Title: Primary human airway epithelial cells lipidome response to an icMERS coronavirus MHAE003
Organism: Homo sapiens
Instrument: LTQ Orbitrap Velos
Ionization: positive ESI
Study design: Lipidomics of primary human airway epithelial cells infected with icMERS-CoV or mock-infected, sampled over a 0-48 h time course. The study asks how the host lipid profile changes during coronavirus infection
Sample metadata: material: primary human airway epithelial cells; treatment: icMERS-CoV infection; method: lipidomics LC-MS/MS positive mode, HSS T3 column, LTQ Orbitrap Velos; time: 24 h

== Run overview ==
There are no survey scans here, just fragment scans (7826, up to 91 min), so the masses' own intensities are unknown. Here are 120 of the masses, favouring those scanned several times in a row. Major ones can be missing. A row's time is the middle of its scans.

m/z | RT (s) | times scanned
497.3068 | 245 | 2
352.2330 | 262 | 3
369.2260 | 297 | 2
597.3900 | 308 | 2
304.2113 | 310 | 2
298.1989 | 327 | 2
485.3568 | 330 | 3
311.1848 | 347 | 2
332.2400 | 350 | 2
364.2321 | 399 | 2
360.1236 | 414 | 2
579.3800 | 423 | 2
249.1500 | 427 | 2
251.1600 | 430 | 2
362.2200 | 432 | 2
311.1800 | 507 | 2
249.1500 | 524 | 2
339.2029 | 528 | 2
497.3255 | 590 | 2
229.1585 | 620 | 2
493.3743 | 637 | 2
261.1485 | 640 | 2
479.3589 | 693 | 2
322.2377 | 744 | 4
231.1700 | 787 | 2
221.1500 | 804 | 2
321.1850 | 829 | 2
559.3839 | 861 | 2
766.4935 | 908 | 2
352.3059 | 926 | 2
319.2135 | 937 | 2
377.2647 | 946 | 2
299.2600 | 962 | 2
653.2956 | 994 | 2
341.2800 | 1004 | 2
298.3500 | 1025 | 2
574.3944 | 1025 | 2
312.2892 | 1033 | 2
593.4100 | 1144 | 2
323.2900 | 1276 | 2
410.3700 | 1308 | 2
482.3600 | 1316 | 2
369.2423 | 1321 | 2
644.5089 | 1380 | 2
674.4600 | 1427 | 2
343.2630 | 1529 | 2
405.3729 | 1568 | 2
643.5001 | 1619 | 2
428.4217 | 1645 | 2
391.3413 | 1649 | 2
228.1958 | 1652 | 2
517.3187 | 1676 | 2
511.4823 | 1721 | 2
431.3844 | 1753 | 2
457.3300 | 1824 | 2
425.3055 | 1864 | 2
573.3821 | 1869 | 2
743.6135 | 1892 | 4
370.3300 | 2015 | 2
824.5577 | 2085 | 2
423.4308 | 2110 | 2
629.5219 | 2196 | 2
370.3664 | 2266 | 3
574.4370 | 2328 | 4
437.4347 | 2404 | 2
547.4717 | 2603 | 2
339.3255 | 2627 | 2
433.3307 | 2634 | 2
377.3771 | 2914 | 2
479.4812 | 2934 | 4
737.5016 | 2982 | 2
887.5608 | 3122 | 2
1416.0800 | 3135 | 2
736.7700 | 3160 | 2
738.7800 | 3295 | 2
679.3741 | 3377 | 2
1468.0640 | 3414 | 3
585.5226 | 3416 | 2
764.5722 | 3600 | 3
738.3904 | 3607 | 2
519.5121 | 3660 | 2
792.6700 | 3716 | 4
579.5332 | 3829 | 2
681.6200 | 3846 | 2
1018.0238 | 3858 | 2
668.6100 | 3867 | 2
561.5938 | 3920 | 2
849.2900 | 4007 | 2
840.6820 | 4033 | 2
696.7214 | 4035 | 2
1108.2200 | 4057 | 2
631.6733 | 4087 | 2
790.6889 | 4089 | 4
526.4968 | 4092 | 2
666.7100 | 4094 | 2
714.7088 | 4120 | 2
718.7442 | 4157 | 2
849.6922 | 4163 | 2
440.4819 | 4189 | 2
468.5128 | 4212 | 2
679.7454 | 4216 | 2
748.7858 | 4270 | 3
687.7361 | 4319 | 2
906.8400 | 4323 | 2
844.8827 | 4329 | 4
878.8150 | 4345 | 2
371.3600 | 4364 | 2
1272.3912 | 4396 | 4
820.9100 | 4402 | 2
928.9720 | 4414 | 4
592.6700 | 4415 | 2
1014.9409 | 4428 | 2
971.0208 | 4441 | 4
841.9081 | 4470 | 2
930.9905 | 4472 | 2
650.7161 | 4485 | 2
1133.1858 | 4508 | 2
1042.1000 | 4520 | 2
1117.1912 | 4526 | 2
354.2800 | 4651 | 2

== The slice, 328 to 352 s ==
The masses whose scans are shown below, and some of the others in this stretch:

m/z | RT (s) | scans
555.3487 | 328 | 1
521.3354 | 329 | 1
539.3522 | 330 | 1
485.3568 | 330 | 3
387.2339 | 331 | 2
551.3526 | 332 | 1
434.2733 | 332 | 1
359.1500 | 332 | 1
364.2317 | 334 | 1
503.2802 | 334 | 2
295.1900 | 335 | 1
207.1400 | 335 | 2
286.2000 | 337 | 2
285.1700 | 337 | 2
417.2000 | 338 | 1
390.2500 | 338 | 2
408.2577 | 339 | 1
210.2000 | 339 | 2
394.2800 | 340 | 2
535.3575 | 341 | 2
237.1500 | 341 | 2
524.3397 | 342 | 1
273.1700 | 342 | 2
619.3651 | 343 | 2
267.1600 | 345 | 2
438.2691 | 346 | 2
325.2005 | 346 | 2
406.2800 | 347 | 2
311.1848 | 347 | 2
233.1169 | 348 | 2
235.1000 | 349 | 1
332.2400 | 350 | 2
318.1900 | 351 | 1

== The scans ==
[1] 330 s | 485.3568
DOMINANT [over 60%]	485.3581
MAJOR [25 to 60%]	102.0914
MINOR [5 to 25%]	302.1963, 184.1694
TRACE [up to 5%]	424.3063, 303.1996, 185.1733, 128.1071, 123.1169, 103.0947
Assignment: Likely CC1(C)CC(OC(=O)CCC(=O)OC2CC(C)(C)N(CCO)C(C)(C)C2)CC(C)(C)N1CCO (C26H48N2O6, [M+H]+). (p = 0.71). Class: Piperidines.
Chance of each structure for C26H48N2O6 [M+H]+:
  CC1(C)CC(OC(=O)CCC(=O)OC2CC(C)(C)N(CCO)C(C)(C)C2)CC(C)(C)N1CCO, p=0.71
  CCON1C(C)(C)CC(OC(=O)CCC(=O)OC2CC(C)(C)N(OCC)C(C)(C)C2)CC1(C)C, p=0.04
  not listed, p=0.25
Peaks:
  102.0914 = C5H12NO+
  123.1169 = C9H15+
  128.1071 = C7H14NO+
  184.1694 = C11H22NO+ (*C1CC(C)(C)N(CCO)C(C)(C)C1)
  302.1963 = C15H28NO5+ (*OC(=O)CCC(=O)OC1CC(C)(C)N(CCO)C(C)(C)C1)
  424.3063 = C24H42NO5+ (loss of C2H7NO)
  485.3581 = C26H49N2O6+ (precursor)

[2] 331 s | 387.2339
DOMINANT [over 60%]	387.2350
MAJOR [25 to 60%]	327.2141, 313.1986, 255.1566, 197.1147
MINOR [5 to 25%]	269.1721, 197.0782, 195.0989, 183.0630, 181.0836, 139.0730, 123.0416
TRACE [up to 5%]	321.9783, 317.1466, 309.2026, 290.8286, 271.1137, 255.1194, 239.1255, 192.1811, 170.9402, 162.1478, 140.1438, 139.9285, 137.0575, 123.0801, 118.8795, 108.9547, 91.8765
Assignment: Likely formula C18H36O7 ([M+Na]+, ion C18H36NaO7+). (p = 0.71).
Peaks:
  123.0416 = C5H8NaO2+
  123.0801 = C8H11O+
  137.0575 = C6H10NaO2+
  139.0730 = C6H12NaO2+
  181.0836 = C8H14NaO3+
  183.0630 = C7H12NaO4+
  195.0989 = C9H16NaO3+
  197.0782 = C8H14NaO4+
  197.1147 = C9H18NaO3+
  239.1255 = C11H20NaO4+
  255.1194 = C11H20NaO5+
  255.1566 = C12H24NaO4+
  269.1721 = C13H26NaO4+
  271.1137 = C11H20NaO6+
  313.1986 = C15H30NaO5+ (loss of C3H6O2)
  327.2141 = C16H32NaO5+ (loss of C2H4O2)
  387.2350 = C18H36NaO7+ (precursor)

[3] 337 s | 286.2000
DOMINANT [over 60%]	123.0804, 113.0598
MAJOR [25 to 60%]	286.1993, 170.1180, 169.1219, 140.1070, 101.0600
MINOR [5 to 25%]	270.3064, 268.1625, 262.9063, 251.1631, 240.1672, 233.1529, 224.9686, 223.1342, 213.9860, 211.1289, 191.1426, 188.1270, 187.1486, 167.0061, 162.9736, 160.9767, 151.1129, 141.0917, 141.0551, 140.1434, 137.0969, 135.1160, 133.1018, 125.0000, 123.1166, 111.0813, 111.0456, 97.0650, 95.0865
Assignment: Best ion formula, uncertain: C15H28NO4+. This scan alone may not settle the call. (p = 0.71).
Peaks:
  95.0865 = C7H11+
  97.0650 = C6H9O+
  101.0600 = C5H9O2+
  111.0813 = C7H11O+
  113.0598 = C6H9O2+
  123.0804 = C8H11O+
  123.1166 = C9H15+
  133.1018 = C10H13+
  135.1160 = C10H15+
  137.0969 = C9H13O+
  140.1070 = C8H14NO+
  140.1434 = C9H18N+
  141.0551 = C7H9O3+
  141.0917 = C8H13O2+
  169.1219 = C10H17O2+
  170.1180 = C9H16NO2+
  187.1486 = C14H19+
  188.1270 = C9H18NO3+ (loss of C6H10O)
  191.1426 = C13H19O+
  223.1342 = C13H19O3+
  233.1529 = C15H21O2+ (loss of 2 H2O + NH3)
  251.1631 = C15H23O3+ (loss of H2O + NH3)
  286.1993 = C15H28NO4+ (precursor)

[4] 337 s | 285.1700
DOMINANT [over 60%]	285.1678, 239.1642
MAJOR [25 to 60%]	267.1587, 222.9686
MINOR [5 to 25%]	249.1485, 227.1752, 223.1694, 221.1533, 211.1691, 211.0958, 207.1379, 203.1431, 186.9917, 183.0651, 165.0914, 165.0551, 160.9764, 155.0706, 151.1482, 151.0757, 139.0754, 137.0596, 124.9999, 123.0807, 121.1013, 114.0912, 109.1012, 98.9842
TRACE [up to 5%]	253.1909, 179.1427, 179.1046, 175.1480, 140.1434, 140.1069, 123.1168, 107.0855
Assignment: Best ion formula, uncertain: C15H25O5+. This scan alone may not settle the call. (p = 0.76).
Peaks:
  107.0855 = C8H11+
  109.1012 = C8H13+
  121.1013 = C9H13+
  123.0807 = C8H11O+
  123.1168 = C9H15+
  137.0596 = C8H9O2+
  139.0754 = C8H11O2+
  151.0757 = C9H11O2+
  151.1482 = C11H19+
  155.0706 = C8H11O3+
  165.0914 = C10H13O2+
  175.1480 = C13H19+
  179.1427 = C12H19O+
  183.0651 = C9H11O4+
  203.1431 = C14H19O+
  207.1379 = C13H19O2+ (loss of C2H6O3)
  211.0958 = C11H15O4+ (loss of C4H10O)
  211.1691 = C13H23O2+ (loss of C2H2O3)
  221.1533 = C14H21O2+ (loss of CH2O2 + H2O)
  223.1694 = C14H23O2+ (loss of CH2O3)
  239.1642 = C14H23O3+ (loss of CH2O2)
  249.1485 = C15H21O3+ (loss of 2 H2O)
  267.1587 = C15H23O4+ (loss of H2O)
  285.1678 = C15H25O5+ (precursor)

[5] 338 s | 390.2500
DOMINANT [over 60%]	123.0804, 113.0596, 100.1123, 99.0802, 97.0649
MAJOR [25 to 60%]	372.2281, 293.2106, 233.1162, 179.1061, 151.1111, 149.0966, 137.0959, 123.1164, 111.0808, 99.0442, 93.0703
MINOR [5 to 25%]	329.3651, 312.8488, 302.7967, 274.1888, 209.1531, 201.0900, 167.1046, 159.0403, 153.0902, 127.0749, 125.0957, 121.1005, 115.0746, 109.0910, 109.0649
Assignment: Small ions: 149.0966 C10H13O+, 123.1164 C9H15+, 121.1005 C9H13+, 111.0808 C7H11O+, 100.1123 C6H14N+, 99.0442 C5H7O2+, 93.0703 C7H9+.

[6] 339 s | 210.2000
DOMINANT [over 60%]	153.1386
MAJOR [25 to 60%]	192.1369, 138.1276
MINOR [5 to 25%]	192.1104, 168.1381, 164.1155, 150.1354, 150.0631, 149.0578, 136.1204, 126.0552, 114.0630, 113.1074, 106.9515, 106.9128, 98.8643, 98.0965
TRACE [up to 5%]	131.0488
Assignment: Unknown.

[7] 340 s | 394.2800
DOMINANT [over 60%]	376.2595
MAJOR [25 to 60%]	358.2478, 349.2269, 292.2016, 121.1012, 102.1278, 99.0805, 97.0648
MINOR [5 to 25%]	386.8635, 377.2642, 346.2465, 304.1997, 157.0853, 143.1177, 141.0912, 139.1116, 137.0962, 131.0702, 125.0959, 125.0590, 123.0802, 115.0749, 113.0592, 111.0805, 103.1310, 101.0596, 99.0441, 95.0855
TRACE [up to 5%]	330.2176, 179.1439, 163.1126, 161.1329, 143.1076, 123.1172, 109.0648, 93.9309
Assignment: Small ions: 121.1012 C9H13+, 102.1278 C6H16N+, 95.0855 C7H11+.

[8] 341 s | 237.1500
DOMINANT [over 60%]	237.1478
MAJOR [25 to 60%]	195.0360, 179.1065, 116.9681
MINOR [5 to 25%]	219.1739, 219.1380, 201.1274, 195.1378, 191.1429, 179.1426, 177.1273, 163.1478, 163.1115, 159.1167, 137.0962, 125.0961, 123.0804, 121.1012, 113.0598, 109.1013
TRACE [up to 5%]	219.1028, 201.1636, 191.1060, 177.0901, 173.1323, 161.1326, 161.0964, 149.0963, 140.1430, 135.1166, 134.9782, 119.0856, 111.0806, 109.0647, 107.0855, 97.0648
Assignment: Best ion formula, uncertain: C14H21O3+. (p = 0.85).
Peaks:
  97.0648 = C6H9O+
  107.0855 = C8H11+
  109.0647 = C7H9O+
  109.1013 = C8H13+
  111.0806 = C7H11O+
  113.0598 = C6H9O2+
  119.0856 = C9H11+
  121.1012 = C9H13+
  123.0804 = C8H11O+
  125.0961 = C8H13O+
  135.1166 = C10H15+
  137.0962 = C9H13O+
  149.0963 = C10H13O+ (loss of C4H8O2)
  159.1167 = C12H15+ (loss of C2H6O3)
  161.0964 = C11H13O+ (loss of C3H8O2)
  161.1326 = C12H17+ (loss of C2H4O3)
  163.1115 = C11H15O+ (loss of C3H6O2)
  163.1478 = C12H19+ (loss of C2H2O3)
  173.1323 = C13H17+ (loss of CH2O2 + H2O)
  177.0901 = C11H13O2+ (loss of C3H8O)
  177.1273 = C12H17O+ (loss of C2H4O2)
  179.1065 = C11H15O2+ (loss of C3H6O)
  179.1426 = C12H19O+ (loss of C2H2O2)
  191.1060 = C12H15O2+ (loss of C2H6O)
  191.1429 = C13H19O+ (loss of CH2O2)
  195.1378 = C12H19O2+ (loss of C2H2O)
  201.1274 = C14H17O+ (loss of 2 H2O)
  219.1380 = C14H19O2+ (loss of H2O)
  237.1478 = C14H21O3+ (precursor)

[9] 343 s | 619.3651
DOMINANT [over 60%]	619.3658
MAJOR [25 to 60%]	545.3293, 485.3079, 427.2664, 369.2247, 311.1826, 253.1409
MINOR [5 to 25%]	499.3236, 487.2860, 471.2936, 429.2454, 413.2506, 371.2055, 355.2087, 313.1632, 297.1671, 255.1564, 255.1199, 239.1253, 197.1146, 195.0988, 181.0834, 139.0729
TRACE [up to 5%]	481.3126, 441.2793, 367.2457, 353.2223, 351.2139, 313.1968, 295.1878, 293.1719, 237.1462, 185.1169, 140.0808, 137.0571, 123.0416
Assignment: Unknown.

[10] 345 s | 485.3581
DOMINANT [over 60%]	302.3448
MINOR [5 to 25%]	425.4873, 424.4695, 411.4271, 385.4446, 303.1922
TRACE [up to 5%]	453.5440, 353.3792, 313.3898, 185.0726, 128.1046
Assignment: Ion formula C26H49N2O6+; adduct and structure open. This scan alone may not settle the call. Much of the strong signal is not assigned to this ion.

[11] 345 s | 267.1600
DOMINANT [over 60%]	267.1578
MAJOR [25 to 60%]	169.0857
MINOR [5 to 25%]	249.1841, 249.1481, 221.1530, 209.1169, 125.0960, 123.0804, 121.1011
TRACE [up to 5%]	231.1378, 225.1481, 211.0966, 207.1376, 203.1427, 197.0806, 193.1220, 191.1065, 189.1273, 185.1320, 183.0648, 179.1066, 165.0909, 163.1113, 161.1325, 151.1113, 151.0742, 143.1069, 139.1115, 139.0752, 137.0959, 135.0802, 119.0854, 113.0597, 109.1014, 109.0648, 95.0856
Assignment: Likely formula C15H22O4 ([M+H]+, ion C15H23O4+). (p = 0.87).
Peaks:
  95.0856 = C7H11+
  109.0648 = C7H9O+
  109.1014 = C8H13+
  113.0597 = C6H9O2+
  119.0854 = C9H11+
  121.1011 = C9H13+
  123.0804 = C8H11O+
  125.0960 = C8H13O+
  135.0802 = C9H11O+
  137.0959 = C9H13O+
  139.0752 = C8H11O2+
  139.1115 = C9H15O+
  143.1069 = C8H15O2+
  151.1113 = C10H15O+
  161.1325 = C12H17+
  163.1113 = C11H15O+
  165.0909 = C10H13O2+
  169.0857 = C9H13O3+ (loss of C6H10O)
  179.1066 = C11H15O2+ (loss of C4H8O2)
  183.0648 = C9H11O4+ (loss of C6H12)
  185.1320 = C14H17+
  189.1273 = C13H17O+ (loss of C2H6O3)
  191.1065 = C12H15O2+ (loss of C3H8O2)
  193.1220 = C12H17O2+ (loss of C3H6O2)
  197.0806 = C10H13O4+ (loss of C5H10)
  203.1427 = C14H19O+ (loss of CH2O2 + H2O)
  207.1376 = C13H19O2+ (loss of C2H4O2)
  209.1169 = C12H17O3+ (loss of C3H6O)
  211.0966 = C11H15O4+ (loss of C4H8)
  221.1530 = C14H21O2+ (loss of CH2O2)
  225.1481 = C13H21O3+ (loss of C2H2O)
  231.1378 = C15H19O2+ (loss of 2 H2O)
  249.1481 = C15H21O3+ (loss of H2O)
  267.1578 = C15H23O4+ (precursor)

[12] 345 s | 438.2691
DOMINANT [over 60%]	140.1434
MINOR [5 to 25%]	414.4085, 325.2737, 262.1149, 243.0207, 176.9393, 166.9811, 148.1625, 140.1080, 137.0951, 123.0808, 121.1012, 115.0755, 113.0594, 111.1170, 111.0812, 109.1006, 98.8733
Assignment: Small ions: 140.1434 C9H18N+, 123.0808 C8H11O+, 121.1012 C9H13+, 111.1170 C8H15+, 111.0812 C7H11O+, 109.1006 C8H13+.

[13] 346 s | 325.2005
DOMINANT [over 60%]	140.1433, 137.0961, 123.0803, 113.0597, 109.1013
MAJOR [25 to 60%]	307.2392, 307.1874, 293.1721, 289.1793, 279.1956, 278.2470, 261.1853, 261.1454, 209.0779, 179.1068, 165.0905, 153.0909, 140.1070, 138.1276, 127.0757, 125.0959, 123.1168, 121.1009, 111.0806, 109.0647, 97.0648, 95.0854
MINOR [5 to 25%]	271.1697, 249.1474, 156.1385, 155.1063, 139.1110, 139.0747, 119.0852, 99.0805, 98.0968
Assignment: Precursor loses 2 H2O to 289.1793, CH2O2 to 279.1956, 3 H2O to 271.1697, CH2O2 + H2O to 261.1853. Small ions: 156.1385 C9H18NO+, 140.1433 C9H18N+, 138.1276 C9H16N+, 127.0757 C7H11O2+, 123.1168 C9H15+, 121.1009 C9H13+, 119.0852 C9H11+, 109.1013 C8H13+, 98.0968 C6H12N+, 95.0854 C7H11+.

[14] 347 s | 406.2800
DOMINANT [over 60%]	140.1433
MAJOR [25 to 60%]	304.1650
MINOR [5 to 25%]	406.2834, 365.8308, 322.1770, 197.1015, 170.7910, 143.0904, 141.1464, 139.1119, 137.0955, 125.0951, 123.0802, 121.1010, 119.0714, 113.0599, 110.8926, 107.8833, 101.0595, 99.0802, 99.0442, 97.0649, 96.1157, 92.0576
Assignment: Small ions: 140.1433 C9H18N+, 121.1010 C9H13+, 113.0599 C6H9O2+, 99.0442 C5H7O2+. Candidate ion formulas, none certain: C20H40NO7+ 0.34.

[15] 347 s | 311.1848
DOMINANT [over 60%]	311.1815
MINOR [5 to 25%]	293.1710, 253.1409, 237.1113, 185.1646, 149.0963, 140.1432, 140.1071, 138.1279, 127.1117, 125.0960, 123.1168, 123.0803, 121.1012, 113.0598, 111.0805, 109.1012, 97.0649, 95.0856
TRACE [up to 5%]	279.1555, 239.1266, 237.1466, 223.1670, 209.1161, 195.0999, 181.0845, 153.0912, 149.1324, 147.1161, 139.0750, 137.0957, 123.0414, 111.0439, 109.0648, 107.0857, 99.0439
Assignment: Precursor loses C6H10O5 to 149.1324. Small ions: 149.1324 C11H17+, 149.0963 C10H13O+, 147.1161 C11H15+, 140.1432 C9H18N+, 138.1279 C9H16N+, 123.1168 C9H15+, 121.1012 C9H13+, 109.1012 C8H13+, 107.0857 C8H11+, 95.0856 C7H11+.

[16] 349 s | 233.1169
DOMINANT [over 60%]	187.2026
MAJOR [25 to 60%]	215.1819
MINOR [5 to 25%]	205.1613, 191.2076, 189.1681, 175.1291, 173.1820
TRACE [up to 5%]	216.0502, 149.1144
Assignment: Ion formula C14H17O3+; adduct and structure open. This scan alone may not settle the call. Much of the strong signal is not assigned to this ion.

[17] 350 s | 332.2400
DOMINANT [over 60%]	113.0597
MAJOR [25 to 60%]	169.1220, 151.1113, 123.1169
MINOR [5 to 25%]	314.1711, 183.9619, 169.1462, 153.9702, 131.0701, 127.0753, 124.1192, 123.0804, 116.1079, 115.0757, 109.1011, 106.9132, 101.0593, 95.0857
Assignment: Small ions: 123.1169 C9H15+, 116.1079 C6H14NO+, 115.0757 C6H11O2+, 109.1011 C8H13+, 95.0857 C7H11+.

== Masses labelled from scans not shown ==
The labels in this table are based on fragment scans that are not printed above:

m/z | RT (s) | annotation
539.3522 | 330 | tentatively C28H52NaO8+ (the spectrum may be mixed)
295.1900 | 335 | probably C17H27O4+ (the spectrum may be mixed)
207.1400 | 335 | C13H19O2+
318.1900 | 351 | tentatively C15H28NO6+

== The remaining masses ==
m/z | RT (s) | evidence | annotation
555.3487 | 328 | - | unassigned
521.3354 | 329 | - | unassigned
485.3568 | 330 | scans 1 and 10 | likely CC1(C)CC(OC(=O)CCC(=O)OC2CC(C)(C)N(CCO)C(C)(C)C2)CC(C)(C)N1CCO, C26H48N2O6 [M+H]+, usually a lab contaminant
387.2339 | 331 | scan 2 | probably C18H36O7 [M+Na]+
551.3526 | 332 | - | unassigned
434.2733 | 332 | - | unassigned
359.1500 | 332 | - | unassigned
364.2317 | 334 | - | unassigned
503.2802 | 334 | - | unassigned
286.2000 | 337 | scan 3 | tentatively C15H28NO4+
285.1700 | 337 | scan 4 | tentatively C15H25O5+
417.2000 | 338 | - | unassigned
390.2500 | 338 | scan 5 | unassigned
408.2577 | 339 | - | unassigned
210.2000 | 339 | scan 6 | unassigned
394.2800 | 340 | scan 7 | unassigned
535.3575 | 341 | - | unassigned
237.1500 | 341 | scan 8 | tentatively C14H21O3+
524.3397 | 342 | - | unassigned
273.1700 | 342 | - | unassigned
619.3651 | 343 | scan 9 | unassigned
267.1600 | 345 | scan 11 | probably C15H22O4 [M+H]+
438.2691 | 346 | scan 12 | unassigned
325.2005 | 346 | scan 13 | unassigned
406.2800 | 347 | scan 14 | unassigned
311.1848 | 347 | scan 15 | unassigned
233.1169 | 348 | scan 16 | probably C14H17O3+ (the spectrum may be mixed)
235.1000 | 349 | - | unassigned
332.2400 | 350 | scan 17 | unassigned